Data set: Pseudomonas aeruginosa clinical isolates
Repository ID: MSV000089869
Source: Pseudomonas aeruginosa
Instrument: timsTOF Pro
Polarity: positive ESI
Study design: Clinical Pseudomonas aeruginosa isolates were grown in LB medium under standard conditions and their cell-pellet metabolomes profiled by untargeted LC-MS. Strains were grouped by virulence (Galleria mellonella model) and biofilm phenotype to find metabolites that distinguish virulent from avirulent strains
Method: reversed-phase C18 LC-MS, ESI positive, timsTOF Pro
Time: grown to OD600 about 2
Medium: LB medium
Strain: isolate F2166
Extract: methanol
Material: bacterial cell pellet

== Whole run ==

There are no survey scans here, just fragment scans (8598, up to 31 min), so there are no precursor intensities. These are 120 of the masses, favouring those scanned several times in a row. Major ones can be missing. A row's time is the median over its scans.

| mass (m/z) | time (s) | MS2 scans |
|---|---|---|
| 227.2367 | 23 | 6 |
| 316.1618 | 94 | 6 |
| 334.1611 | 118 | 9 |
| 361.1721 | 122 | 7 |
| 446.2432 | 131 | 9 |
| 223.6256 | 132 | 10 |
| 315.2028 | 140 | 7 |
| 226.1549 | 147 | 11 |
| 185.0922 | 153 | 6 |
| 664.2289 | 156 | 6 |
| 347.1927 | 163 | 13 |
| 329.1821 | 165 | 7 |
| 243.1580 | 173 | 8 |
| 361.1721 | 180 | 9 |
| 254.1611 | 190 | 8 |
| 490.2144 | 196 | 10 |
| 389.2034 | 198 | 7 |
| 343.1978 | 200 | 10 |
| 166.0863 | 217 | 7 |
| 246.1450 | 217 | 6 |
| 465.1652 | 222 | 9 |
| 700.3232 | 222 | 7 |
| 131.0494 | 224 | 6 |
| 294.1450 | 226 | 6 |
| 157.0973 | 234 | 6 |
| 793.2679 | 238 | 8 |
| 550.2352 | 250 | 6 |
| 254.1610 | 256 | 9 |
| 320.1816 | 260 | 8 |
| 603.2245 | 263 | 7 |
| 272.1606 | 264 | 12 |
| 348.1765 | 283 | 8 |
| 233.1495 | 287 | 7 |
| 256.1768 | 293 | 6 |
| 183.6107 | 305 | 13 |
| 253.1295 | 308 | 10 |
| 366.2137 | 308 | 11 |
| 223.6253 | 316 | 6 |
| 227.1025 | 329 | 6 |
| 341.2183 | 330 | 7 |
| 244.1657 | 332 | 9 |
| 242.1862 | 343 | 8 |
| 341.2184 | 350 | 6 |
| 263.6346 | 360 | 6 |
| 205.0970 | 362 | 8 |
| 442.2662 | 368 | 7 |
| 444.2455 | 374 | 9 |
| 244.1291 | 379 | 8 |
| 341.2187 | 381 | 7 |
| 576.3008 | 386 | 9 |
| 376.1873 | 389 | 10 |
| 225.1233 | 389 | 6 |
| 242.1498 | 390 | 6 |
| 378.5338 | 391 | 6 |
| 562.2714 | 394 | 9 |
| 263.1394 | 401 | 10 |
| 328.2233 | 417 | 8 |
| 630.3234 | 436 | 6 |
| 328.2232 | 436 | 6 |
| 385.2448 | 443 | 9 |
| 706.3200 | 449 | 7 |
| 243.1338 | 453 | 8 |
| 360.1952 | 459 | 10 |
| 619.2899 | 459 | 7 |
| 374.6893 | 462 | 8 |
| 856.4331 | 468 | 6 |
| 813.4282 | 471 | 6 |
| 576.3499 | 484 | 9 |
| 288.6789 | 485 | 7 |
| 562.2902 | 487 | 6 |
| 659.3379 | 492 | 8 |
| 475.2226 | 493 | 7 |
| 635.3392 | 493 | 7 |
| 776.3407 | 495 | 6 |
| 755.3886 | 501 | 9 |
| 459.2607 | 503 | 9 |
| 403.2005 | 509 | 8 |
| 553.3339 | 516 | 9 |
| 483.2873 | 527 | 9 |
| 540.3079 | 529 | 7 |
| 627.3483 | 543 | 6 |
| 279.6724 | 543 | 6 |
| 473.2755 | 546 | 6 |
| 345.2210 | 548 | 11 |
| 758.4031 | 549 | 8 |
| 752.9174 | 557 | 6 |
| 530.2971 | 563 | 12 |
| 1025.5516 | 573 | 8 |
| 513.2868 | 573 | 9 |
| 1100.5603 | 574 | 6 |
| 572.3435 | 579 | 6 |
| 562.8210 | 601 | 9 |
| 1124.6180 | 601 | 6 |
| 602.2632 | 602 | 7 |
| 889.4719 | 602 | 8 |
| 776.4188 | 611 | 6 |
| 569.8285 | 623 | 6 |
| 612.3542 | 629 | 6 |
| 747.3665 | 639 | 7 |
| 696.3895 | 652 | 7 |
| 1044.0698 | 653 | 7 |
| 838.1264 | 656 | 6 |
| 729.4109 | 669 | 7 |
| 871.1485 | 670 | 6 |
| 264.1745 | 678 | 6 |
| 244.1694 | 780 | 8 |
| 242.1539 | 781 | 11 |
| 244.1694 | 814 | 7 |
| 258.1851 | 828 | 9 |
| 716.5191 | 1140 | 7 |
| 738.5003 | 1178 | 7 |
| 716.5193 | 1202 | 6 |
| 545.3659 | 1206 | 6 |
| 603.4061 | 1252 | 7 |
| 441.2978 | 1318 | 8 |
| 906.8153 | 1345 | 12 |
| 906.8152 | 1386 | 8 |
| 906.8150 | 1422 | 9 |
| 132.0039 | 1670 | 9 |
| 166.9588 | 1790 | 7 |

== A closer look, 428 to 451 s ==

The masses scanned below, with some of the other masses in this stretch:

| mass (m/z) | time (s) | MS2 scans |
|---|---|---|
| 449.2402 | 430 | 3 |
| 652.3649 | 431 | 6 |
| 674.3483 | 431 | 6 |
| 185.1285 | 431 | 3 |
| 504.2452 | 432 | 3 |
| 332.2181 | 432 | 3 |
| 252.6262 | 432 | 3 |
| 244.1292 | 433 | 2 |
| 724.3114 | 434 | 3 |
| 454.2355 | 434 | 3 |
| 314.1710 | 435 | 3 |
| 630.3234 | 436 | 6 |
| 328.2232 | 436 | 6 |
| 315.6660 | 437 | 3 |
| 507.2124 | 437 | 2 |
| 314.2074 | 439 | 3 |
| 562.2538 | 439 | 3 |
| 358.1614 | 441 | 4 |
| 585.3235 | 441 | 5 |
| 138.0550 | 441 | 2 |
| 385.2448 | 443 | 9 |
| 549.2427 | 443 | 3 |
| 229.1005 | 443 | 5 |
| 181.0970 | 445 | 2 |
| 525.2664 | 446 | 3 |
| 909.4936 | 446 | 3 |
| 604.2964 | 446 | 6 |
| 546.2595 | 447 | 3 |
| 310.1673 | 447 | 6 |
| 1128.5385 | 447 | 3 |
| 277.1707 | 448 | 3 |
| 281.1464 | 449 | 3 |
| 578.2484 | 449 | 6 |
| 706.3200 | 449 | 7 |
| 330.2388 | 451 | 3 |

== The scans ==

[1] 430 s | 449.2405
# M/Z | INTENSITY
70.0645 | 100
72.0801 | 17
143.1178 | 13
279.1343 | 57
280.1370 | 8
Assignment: Ion C22H33N4O6+, likely [M+H]+ of C22H32N4O6; structure open.
Chance of each structure for C22H32N4O6 [M+H]+: CCC(C)C(NC(=O)CN)C(=O)N1CCCC1C(=O)NC(Cc1ccc(O)cc1)C(=O)O (in silico) 0.09; CC(C)CC(NC(=O)CN)C(=O)N1CCCC1C(=O)NC(Cc1ccc(O)cc1)C(=O)O (in silico) 0.03; other 0.88
Peak assignments: m/z 279.1343 C14H19N2O4+; m/z 143.1178 C7H15N2O+; m/z 72.0801 C4H10N+; m/z 70.0645 C4H8N+

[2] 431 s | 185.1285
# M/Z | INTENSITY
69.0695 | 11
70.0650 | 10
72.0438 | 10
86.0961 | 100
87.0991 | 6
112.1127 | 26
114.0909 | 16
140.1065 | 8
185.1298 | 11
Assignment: Ion C9H17N2O2+, likely [M+H]+ of C9H16N2O2; structure open. Class: Carboxylic acids and derivatives.
Chance of each structure for C9H16N2O2 [M+H]+: 3-[(2S)-Butan-2-yl]-6-methylpiperazine-2,5-dione, CCC(C)C1NC(=O)C(C)NC1=O 0.32; 3-methyl-6-(2-methylpropyl)piperazine-2,5-dione, CC(C)CC1NC(=O)C(C)NC1=O 0.07; other 0.61
Peak assignments: m/z 185.1298 precursor; m/z 140.1065 C8H14NO+; m/z 114.0909 C6H12NO+; m/z 112.1127 C7H14N+; m/z 86.0961 C5H12N+; m/z 72.0438 C3H6NO+; m/z 70.0650 C4H8N+; m/z 69.0695 C5H9+

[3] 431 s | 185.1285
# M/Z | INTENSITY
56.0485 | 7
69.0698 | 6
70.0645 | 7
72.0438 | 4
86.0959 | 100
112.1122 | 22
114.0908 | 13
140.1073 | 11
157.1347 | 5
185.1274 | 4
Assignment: Level 3: related to the [M+H]+ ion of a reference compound, C=CC(=O)NC(=O)C1CCCCN1, with +H2 (+2.0157 Da). Likely C9H16N2O2, observed as [M+H]+. The formula is firmer than the structure.
Peak assignments: m/z 185.1274 precursor; m/z 157.1347 C8H17N2O+; m/z 114.0908 C6H12NO+; m/z 86.0959 C5H12N+; m/z 70.0645 C4H8N+; m/z 69.0698 C5H9+

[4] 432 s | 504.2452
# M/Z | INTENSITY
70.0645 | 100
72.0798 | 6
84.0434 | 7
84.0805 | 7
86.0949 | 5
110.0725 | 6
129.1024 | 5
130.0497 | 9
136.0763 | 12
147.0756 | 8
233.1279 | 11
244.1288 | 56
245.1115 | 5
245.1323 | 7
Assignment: Composition C24H34N5O7+; not identified further. Class: Polypeptides.
Peak assignments: m/z 244.1288 C10H18N3O4+; m/z 233.1279 C13H17N2O2+; m/z 136.0763 C8H10NO+; m/z 130.0497 C5H8NO3+; m/z 129.1024 C6H13N2O+; m/z 84.0805 C5H10N+; m/z 70.0645 C4H8N+

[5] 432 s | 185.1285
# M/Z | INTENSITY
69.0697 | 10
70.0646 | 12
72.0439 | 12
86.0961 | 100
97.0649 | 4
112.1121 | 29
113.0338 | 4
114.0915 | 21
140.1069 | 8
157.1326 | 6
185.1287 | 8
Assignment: Ion C9H17N2O2+, likely [M+H]+ of C9H16N2O2; structure open.
Chance of each structure for C9H16N2O2 [M+H]+: 3-[(2S)-Butan-2-yl]-6-methylpiperazine-2,5-dione, CCC(C)C1NC(=O)C(C)NC1=O 0.32; 3-methyl-6-(2-methylpropyl)piperazine-2,5-dione, CC(C)CC1NC(=O)C(C)NC1=O 0.07; other 0.61
Peak assignments: m/z 185.1287 precursor; m/z 140.1069 C8H14NO+; m/z 114.0915 C6H12NO+; m/z 113.0338 C4H5N2O2+; m/z 112.1121 C7H14N+; m/z 97.0649 C6H9O+; m/z 86.0961 C5H12N+; m/z 72.0439 C3H6NO+; m/z 70.0646 C4H8N+; m/z 69.0697 C5H9+

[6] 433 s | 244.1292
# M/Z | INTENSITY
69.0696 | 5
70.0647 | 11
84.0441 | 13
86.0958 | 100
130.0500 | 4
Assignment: Composition C10H18N3O4+; not identified further. Class: Carboxylic acids and derivatives.
Peak assignments: m/z 130.0500 C5H8NO3+; m/z 86.0958 C5H12N+; m/z 84.0441 C4H6NO+; m/z 70.0647 C4H8N+; m/z 69.0696 C5H9+

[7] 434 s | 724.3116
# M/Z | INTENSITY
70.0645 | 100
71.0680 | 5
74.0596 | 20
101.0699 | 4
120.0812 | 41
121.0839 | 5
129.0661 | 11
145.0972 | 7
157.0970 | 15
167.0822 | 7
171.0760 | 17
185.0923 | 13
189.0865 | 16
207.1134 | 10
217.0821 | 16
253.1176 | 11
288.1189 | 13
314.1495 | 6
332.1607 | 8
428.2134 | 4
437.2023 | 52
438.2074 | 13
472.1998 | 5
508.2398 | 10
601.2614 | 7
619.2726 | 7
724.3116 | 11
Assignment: Ion C31H46N7O13+, likely [M+H]+ of C31H45N7O13; structure open.
Chance of each structure for C31H45N7O13 [M+H]+: CC(NC(=O)C(CC(=O)O)NC(=O)C(N)C(C)O)C(=O)N1CCCC1C(=O)NC(CO)C(=O)NC(Cc1ccccc1)C(=O)NC(CO)C(=O)O (in silico) 0.20; other 0.80
Peak assignments: m/z 724.3116 precursor; m/z 619.2726 C28H39N6O10+; m/z 472.1998 C14H30N7O11+; m/z 314.1495 C17H20N3O3+; m/z 288.1189 C11H18N3O6+; m/z 253.1176 C12H17N2O4+; m/z 217.0821 C8H13N2O5+; m/z 207.1134 C11H15N2O2+; m/z 189.0865 C7H13N2O4+; m/z 185.0923 C8H13N2O3+; m/z 171.0760 C7H11N2O3+; m/z 167.0822 C8H11N2O2+; m/z 157.0970 C7H13N2O2+; m/z 145.0972 C6H13N2O2+; m/z 129.0661 C5H9N2O2+; m/z 120.0812 C8H10N+; m/z 74.0596 C3H8NO+; m/z 70.0645 C4H8N+

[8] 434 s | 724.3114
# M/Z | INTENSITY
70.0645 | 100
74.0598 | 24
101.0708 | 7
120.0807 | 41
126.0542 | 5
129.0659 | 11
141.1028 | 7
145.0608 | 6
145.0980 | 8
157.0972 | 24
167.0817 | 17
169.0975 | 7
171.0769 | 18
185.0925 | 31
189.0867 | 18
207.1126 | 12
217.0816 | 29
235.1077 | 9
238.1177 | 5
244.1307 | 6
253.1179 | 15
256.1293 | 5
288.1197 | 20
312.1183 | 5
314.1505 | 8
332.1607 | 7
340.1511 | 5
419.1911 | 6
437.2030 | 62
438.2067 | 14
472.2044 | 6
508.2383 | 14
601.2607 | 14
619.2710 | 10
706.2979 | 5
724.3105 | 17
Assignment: Ion C31H46N7O13+, likely [M+H]+ of C31H45N7O13; structure open.
Chance of each structure for C31H45N7O13 [M+H]+: CC(NC(=O)C(CC(=O)O)NC(=O)C(N)C(C)O)C(=O)N1CCCC1C(=O)NC(CO)C(=O)NC(Cc1ccccc1)C(=O)NC(CO)C(=O)O (in silico) 0.20; other 0.80
Peak assignments: m/z 724.3105 precursor; m/z 619.2710 C28H39N6O10+; m/z 314.1505 C17H20N3O3+; m/z 256.1293 C11H18N3O4+; m/z 253.1179 C12H17N2O4+; m/z 244.1307 C11H14N7+; m/z 235.1077 C12H15N2O3+; m/z 217.0816 C8H13N2O5+; m/z 207.1126 C11H15N2O2+; m/z 189.0867 C7H13N2O4+; m/z 185.0925 C8H13N2O3+; m/z 171.0769 C7H11N2O3+; m/z 169.0975 C8H13N2O2+; m/z 167.0817 C8H11N2O2+; m/z 157.0972 C7H13N2O2+; m/z 145.0980 C6H13N2O2+; m/z 145.0608 C5H9N2O3+; m/z 141.1028 C7H13N2O+; m/z 129.0659 C5H9N2O2+; m/z 126.0542 C6H8NO2+; m/z 120.0807 C8H10N+; m/z 101.0708 C4H9N2O+; m/z 74.0598 C3H8NO+; m/z 70.0645 C4H8N+

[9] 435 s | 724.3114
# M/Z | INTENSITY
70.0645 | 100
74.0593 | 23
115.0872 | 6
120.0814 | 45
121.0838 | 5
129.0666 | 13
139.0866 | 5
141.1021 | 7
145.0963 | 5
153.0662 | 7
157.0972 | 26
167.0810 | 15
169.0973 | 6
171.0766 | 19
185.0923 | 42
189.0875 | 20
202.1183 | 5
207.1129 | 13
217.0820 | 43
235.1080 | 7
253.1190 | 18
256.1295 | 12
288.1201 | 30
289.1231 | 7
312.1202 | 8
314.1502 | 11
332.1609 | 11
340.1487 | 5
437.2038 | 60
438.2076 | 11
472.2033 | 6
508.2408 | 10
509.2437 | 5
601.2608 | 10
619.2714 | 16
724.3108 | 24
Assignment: Ion C31H46N7O13+, likely [M+H]+ of C31H45N7O13; structure open.
Chance of each structure for C31H45N7O13 [M+H]+: CC(NC(=O)C(CC(=O)O)NC(=O)C(N)C(C)O)C(=O)N1CCCC1C(=O)NC(CO)C(=O)NC(Cc1ccccc1)C(=O)NC(CO)C(=O)O (in silico) 0.20; other 0.80
Peak assignments: m/z 724.3108 precursor; m/z 619.2714 C28H39N6O10+; m/z 314.1502 C17H20N3O3+; m/z 256.1295 C11H18N3O4+; m/z 235.1080 C12H15N2O3+; m/z 217.0820 C8H13N2O5+; m/z 207.1129 C11H15N2O2+; m/z 202.1183 C8H16N3O3+; m/z 185.0923 C8H13N2O3+; m/z 171.0766 C7H11N2O3+; m/z 169.0973 C8H13N2O2+; m/z 167.0810 C8H11N2O2+; m/z 157.0972 C7H13N2O2+; m/z 153.0662 C7H9N2O2+; m/z 141.1021 C7H13N2O+; m/z 139.0866 C7H11N2O+; m/z 129.0666 C5H9N2O2+; m/z 120.0814 C8H10N+; m/z 115.0872 C5H11N2O+; m/z 74.0593 C3H8NO+; m/z 70.0645 C4H8N+

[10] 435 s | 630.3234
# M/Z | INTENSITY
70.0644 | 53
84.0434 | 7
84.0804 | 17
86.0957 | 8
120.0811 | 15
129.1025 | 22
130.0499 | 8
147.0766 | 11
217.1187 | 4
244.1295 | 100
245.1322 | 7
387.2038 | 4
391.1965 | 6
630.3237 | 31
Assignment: Ion C30H44N7O8+, likely [M+H]+ of C30H43N7O8; structure open.
Chance of each structure for C30H43N7O8 [M+H]+: NCCCCC(NC(=O)C1CCC(=O)N1)C(=O)NC(Cc1ccccc1)C(=O)N1CCCC1C(=O)NC(CCC(N)=O)C(=O)O (in silico) 0.23; other 0.77
Peak assignments: m/z 630.3237 precursor; m/z 387.2038 C20H27N4O4+; m/z 244.1295 C10H18N3O4+; m/z 217.1187 C9H17N2O4+; m/z 147.0766 C5H11N2O3+; m/z 130.0499 C5H8NO3+; m/z 129.1025 C6H13N2O+; m/z 120.0811 C8H10N+; m/z 86.0957 C5H12N+; m/z 84.0804 C5H10N+; m/z 70.0644 C4H8N+

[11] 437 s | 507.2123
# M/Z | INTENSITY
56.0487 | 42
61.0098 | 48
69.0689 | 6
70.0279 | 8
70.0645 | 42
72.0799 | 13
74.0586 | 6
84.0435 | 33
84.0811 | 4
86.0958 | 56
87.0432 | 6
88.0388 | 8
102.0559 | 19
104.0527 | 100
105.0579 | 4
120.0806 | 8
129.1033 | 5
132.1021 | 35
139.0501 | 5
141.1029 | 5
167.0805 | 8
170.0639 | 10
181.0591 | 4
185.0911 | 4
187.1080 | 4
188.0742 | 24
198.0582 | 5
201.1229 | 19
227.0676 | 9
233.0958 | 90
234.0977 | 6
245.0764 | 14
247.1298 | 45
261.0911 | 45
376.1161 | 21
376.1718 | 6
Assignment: Ion C20H35N4O9S+, likely [M+H]+ of C20H34N4O9S; structure open. Class: Polypeptides.
Chance of each structure for C20H34N4O9S [M+H]+: CCC(C)C(NC(=O)C(CC(=O)O)NC(=O)C(CCC(=O)O)NC(=O)C(N)CCSC)C(=O)O (in silico) 0.05; CSCCC(N)C(=O)NC(CCC(=O)O)C(=O)NC(CC(=O)O)C(=O)NC(CC(C)C)C(=O)O (in silico) 0.05; other 0.90
Peak assignments: m/z 376.1718 C15H26N3O8+; m/z 376.1161 C14H22N3O7S+; m/z 247.1298 C10H19N2O5+; m/z 245.0764 C9H13N2O6+; m/z 227.0676 C9H11N2O5+; m/z 201.1229 C9H17N2O3+; m/z 198.0582 C9H12NO2S+; m/z 188.0742 C8H14NO2S+; m/z 187.1080 C8H15N2O3+; m/z 170.0639 C8H12NOS+; m/z 141.1029 C7H13N2O+; m/z 139.0501 C6H7N2O2+; m/z 132.1021 C6H14NO2+; m/z 129.1033 C6H13N2O+; m/z 120.0806 C8H10N+; m/z 104.0527 C4H10NS+; m/z 102.0559 C4H8NO2+; m/z 88.0388 C3H6NO2+; m/z 86.0958 C5H12N+; m/z 84.0811 C5H10N+; m/z 72.0799 C4H10N+; m/z 70.0645 C4H8N+; m/z 70.0279 C3H4NO+; m/z 61.0098 C2H5S+; m/z 56.0487 C3H6N+

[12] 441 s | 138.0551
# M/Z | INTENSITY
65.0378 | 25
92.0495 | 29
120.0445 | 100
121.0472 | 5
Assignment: Composition C7H8NO2+; not identified further. Class: Benzene and substituted derivatives.
Peak assignments: m/z 120.0445 C7H6NO+; m/z 92.0495 C6H6N+; m/z 65.0378 C5H5+

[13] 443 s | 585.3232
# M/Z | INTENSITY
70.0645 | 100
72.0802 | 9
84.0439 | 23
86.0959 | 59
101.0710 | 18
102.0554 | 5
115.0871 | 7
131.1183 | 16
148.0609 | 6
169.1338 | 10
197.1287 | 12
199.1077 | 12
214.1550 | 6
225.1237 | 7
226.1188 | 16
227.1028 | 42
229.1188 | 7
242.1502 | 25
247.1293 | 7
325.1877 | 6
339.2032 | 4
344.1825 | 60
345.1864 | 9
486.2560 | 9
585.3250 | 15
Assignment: Ion C26H45N6O9+, likely [M+H]+ of C26H44N6O9; structure open. Class: Carboxylic acids and derivatives.
Chance of each structure for C26H44N6O9 [M+H]+: CC(C)CC(N)C(=O)NC(CCC(N)=O)C(=O)N1CCCC1C(=O)NC(CCC(=O)O)C(=O)NC(C(=O)O)C(C)C (in silico) 0.10; other 0.90
Peak assignments: m/z 585.3250 precursor; m/z 486.2560 C21H36N5O8+; m/z 344.1825 C15H26N3O6+; m/z 325.1877 C15H25N4O4+; m/z 242.1502 C11H20N3O3+; m/z 227.1028 C10H15N2O4+; m/z 226.1188 C10H16N3O3+; m/z 225.1237 C11H17N2O3+; m/z 214.1550 C10H20N3O2+; m/z 199.1077 C9H15N2O3+; m/z 197.1287 C10H17N2O2+; m/z 169.1338 C9H17N2O+; m/z 148.0609 C5H10NO4+; m/z 131.1183 C6H15N2O+; m/z 115.0871 C5H11N2O+; m/z 102.0554 C4H8NO2+; m/z 101.0710 C4H9N2O+; m/z 86.0959 C5H12N+; m/z 84.0439 C4H6NO+; m/z 72.0802 C4H10N+; m/z 70.0645 C4H8N+

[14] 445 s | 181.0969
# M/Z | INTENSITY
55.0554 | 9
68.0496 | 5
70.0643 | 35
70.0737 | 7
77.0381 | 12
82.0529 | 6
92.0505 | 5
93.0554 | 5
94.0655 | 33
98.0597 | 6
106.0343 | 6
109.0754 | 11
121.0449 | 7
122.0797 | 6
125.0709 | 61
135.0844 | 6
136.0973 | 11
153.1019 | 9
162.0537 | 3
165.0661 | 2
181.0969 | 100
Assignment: Composition C9H13N2O2+; not identified further. May be an in-source fragment.
Peak assignments: m/z 181.0969 precursor; m/z 165.0661 C8H9N2O2+; m/z 153.1019 C8H13N2O+; m/z 125.0709 C6H9N2O+; m/z 109.0754 C6H9N2+; m/z 98.0597 C5H8NO+; m/z 94.0655 C6H8N+; m/z 92.0505 C6H6N+; m/z 77.0381 C6H5+; m/z 70.0643 C4H8N+; m/z 68.0496 C4H6N+

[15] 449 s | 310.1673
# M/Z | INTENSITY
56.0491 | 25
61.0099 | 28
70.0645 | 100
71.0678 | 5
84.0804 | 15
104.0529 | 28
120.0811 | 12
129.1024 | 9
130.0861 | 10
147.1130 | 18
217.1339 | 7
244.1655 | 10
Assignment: Low-mass fragments fit 129.1024 C6H13N2O+, 120.0811 C8H10N+, 84.0804 C5H10N+, 70.0645 C4H8N+, 56.0491 C3H6N+. Possible markers: 84.0804 (lysine or pipecolate immonium), 70.0645 (proline immonium).

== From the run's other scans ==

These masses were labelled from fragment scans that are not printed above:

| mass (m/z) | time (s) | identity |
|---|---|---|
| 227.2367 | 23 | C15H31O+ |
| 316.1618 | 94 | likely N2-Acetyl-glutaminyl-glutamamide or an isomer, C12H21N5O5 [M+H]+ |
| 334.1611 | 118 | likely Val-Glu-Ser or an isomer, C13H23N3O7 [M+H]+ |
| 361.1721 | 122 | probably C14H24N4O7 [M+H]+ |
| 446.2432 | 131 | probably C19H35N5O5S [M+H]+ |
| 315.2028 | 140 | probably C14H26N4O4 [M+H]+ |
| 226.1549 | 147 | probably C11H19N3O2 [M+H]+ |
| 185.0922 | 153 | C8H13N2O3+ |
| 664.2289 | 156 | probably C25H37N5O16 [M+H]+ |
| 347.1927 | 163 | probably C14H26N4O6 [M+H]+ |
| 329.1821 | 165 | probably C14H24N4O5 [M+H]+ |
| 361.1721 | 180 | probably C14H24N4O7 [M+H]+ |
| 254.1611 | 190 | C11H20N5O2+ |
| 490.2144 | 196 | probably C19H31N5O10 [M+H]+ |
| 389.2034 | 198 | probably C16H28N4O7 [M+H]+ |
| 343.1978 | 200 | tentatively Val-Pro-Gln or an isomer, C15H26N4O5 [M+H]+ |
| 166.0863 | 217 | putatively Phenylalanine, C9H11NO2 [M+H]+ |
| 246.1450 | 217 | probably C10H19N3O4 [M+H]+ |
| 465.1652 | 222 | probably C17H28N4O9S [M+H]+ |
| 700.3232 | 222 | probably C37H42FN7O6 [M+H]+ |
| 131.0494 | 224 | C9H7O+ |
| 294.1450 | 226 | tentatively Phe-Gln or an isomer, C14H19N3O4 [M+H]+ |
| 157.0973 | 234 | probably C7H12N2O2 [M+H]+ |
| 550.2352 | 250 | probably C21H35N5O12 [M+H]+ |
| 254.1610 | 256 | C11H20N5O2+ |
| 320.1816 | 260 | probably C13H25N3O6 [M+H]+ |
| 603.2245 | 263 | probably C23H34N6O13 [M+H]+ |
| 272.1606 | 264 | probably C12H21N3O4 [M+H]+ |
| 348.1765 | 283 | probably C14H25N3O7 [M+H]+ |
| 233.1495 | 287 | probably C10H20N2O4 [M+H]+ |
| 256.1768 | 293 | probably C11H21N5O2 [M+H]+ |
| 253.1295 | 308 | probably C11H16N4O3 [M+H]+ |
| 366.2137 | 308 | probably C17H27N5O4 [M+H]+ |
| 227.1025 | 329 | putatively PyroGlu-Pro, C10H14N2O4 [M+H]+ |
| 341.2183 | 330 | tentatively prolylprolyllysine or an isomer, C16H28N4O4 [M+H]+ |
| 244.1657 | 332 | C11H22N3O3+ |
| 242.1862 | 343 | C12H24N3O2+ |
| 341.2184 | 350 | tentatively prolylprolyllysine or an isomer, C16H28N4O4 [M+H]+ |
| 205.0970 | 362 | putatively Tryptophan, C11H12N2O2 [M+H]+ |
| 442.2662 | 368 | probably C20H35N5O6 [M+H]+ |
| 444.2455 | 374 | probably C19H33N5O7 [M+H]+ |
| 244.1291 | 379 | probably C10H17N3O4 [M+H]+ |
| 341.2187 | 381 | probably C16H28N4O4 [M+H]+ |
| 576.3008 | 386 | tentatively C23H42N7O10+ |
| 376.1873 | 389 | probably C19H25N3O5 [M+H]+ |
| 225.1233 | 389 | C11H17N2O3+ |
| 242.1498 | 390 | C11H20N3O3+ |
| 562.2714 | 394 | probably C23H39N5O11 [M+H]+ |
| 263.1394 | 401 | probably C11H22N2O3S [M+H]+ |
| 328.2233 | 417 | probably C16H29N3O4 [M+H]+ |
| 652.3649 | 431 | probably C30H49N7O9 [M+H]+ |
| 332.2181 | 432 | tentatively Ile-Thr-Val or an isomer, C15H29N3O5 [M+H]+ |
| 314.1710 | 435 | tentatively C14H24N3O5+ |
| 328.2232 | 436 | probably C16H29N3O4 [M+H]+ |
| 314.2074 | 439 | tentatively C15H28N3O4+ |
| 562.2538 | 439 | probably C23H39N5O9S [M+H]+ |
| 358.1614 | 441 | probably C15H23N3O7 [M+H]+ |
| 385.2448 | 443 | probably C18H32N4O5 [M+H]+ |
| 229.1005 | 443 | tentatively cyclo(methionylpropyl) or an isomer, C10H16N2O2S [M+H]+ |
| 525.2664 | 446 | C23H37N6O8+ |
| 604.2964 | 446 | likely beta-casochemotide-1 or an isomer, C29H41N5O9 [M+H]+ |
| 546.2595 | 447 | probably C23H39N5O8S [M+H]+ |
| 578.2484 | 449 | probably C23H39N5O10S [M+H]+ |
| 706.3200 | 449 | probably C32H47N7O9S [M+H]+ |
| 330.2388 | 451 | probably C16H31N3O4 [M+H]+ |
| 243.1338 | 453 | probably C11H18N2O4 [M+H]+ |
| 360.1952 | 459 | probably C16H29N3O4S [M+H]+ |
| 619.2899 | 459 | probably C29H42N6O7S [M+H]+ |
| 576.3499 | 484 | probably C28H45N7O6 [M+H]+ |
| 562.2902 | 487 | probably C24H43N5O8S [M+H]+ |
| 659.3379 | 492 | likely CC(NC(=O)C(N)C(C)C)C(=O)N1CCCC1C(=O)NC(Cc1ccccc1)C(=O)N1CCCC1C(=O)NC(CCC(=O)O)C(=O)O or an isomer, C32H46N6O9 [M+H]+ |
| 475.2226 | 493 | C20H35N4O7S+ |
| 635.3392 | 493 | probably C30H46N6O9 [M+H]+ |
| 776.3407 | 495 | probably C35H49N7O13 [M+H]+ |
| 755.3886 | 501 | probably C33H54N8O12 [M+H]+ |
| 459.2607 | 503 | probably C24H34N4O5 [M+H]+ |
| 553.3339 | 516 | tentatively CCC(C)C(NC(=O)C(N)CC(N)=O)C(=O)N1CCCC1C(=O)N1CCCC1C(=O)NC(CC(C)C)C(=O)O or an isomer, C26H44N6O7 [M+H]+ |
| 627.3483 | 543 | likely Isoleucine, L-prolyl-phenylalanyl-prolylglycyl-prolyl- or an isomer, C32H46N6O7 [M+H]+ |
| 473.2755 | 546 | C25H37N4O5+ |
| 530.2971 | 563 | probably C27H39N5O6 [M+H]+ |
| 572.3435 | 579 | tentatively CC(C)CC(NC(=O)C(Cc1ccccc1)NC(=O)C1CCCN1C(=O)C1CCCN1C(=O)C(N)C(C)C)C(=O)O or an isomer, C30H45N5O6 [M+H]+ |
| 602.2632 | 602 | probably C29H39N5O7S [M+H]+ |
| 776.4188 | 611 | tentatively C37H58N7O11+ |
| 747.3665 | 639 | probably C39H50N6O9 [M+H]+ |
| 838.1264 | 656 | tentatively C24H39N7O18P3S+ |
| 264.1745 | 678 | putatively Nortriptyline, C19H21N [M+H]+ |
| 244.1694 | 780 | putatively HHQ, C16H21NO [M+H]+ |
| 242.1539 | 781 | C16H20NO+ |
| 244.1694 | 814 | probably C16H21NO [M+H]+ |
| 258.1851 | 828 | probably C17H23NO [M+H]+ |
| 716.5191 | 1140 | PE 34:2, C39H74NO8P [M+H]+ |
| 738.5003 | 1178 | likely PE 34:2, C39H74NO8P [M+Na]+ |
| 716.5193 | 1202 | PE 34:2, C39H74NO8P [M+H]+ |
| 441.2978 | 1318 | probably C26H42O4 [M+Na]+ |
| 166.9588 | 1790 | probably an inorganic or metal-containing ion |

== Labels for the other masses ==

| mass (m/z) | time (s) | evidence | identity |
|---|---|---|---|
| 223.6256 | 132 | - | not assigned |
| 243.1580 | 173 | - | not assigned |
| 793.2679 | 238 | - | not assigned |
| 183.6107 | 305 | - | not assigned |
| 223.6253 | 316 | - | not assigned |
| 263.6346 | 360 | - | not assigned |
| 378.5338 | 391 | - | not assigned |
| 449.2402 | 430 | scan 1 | probably C22H32N4O6 [M+H]+ |
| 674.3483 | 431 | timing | probably [M+Na]+ of the molecule that gives 652.3649 (C30H49N7O9) |
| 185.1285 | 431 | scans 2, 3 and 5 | probably C9H16N2O2 [M+H]+ |
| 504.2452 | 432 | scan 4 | C24H34N5O7+ |
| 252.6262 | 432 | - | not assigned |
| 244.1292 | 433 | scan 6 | C10H18N3O4+ |
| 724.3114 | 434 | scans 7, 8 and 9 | probably C31H45N7O13 [M+H]+ |
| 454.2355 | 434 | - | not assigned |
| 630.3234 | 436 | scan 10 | probably C30H43N7O8 [M+H]+ |
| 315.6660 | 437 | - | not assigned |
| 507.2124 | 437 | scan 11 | probably C20H34N4O9S [M+H]+ |
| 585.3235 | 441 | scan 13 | probably C26H44N6O9 [M+H]+ |
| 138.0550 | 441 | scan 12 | C7H8NO2+ |
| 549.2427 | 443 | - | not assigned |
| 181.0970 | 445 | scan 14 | C9H13N2O2+ |
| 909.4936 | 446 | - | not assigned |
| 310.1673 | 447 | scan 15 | not assigned |
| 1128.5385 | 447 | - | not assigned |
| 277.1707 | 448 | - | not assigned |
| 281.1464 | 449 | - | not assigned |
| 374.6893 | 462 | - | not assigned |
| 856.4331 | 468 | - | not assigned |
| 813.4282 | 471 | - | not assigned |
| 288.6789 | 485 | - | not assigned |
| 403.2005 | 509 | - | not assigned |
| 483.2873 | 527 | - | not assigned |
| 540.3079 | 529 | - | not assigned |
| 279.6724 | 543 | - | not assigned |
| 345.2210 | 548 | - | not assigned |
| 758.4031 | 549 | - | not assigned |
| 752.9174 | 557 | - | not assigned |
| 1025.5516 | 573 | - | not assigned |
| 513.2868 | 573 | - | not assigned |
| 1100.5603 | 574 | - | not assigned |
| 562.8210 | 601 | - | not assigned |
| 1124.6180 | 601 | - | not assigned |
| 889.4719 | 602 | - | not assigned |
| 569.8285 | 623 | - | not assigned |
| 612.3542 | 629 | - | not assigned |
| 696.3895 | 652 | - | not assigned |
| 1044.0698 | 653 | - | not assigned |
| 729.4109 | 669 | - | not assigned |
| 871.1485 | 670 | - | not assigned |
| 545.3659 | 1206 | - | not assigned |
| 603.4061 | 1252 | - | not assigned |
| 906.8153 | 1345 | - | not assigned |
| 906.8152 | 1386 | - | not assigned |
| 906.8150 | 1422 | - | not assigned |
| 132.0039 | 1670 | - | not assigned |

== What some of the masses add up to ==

- At 431 s, 2 masses probably come from one molecule, C30H49N7O9: 652.3649 [M+H]+ and 674.3483 [M+Na]+.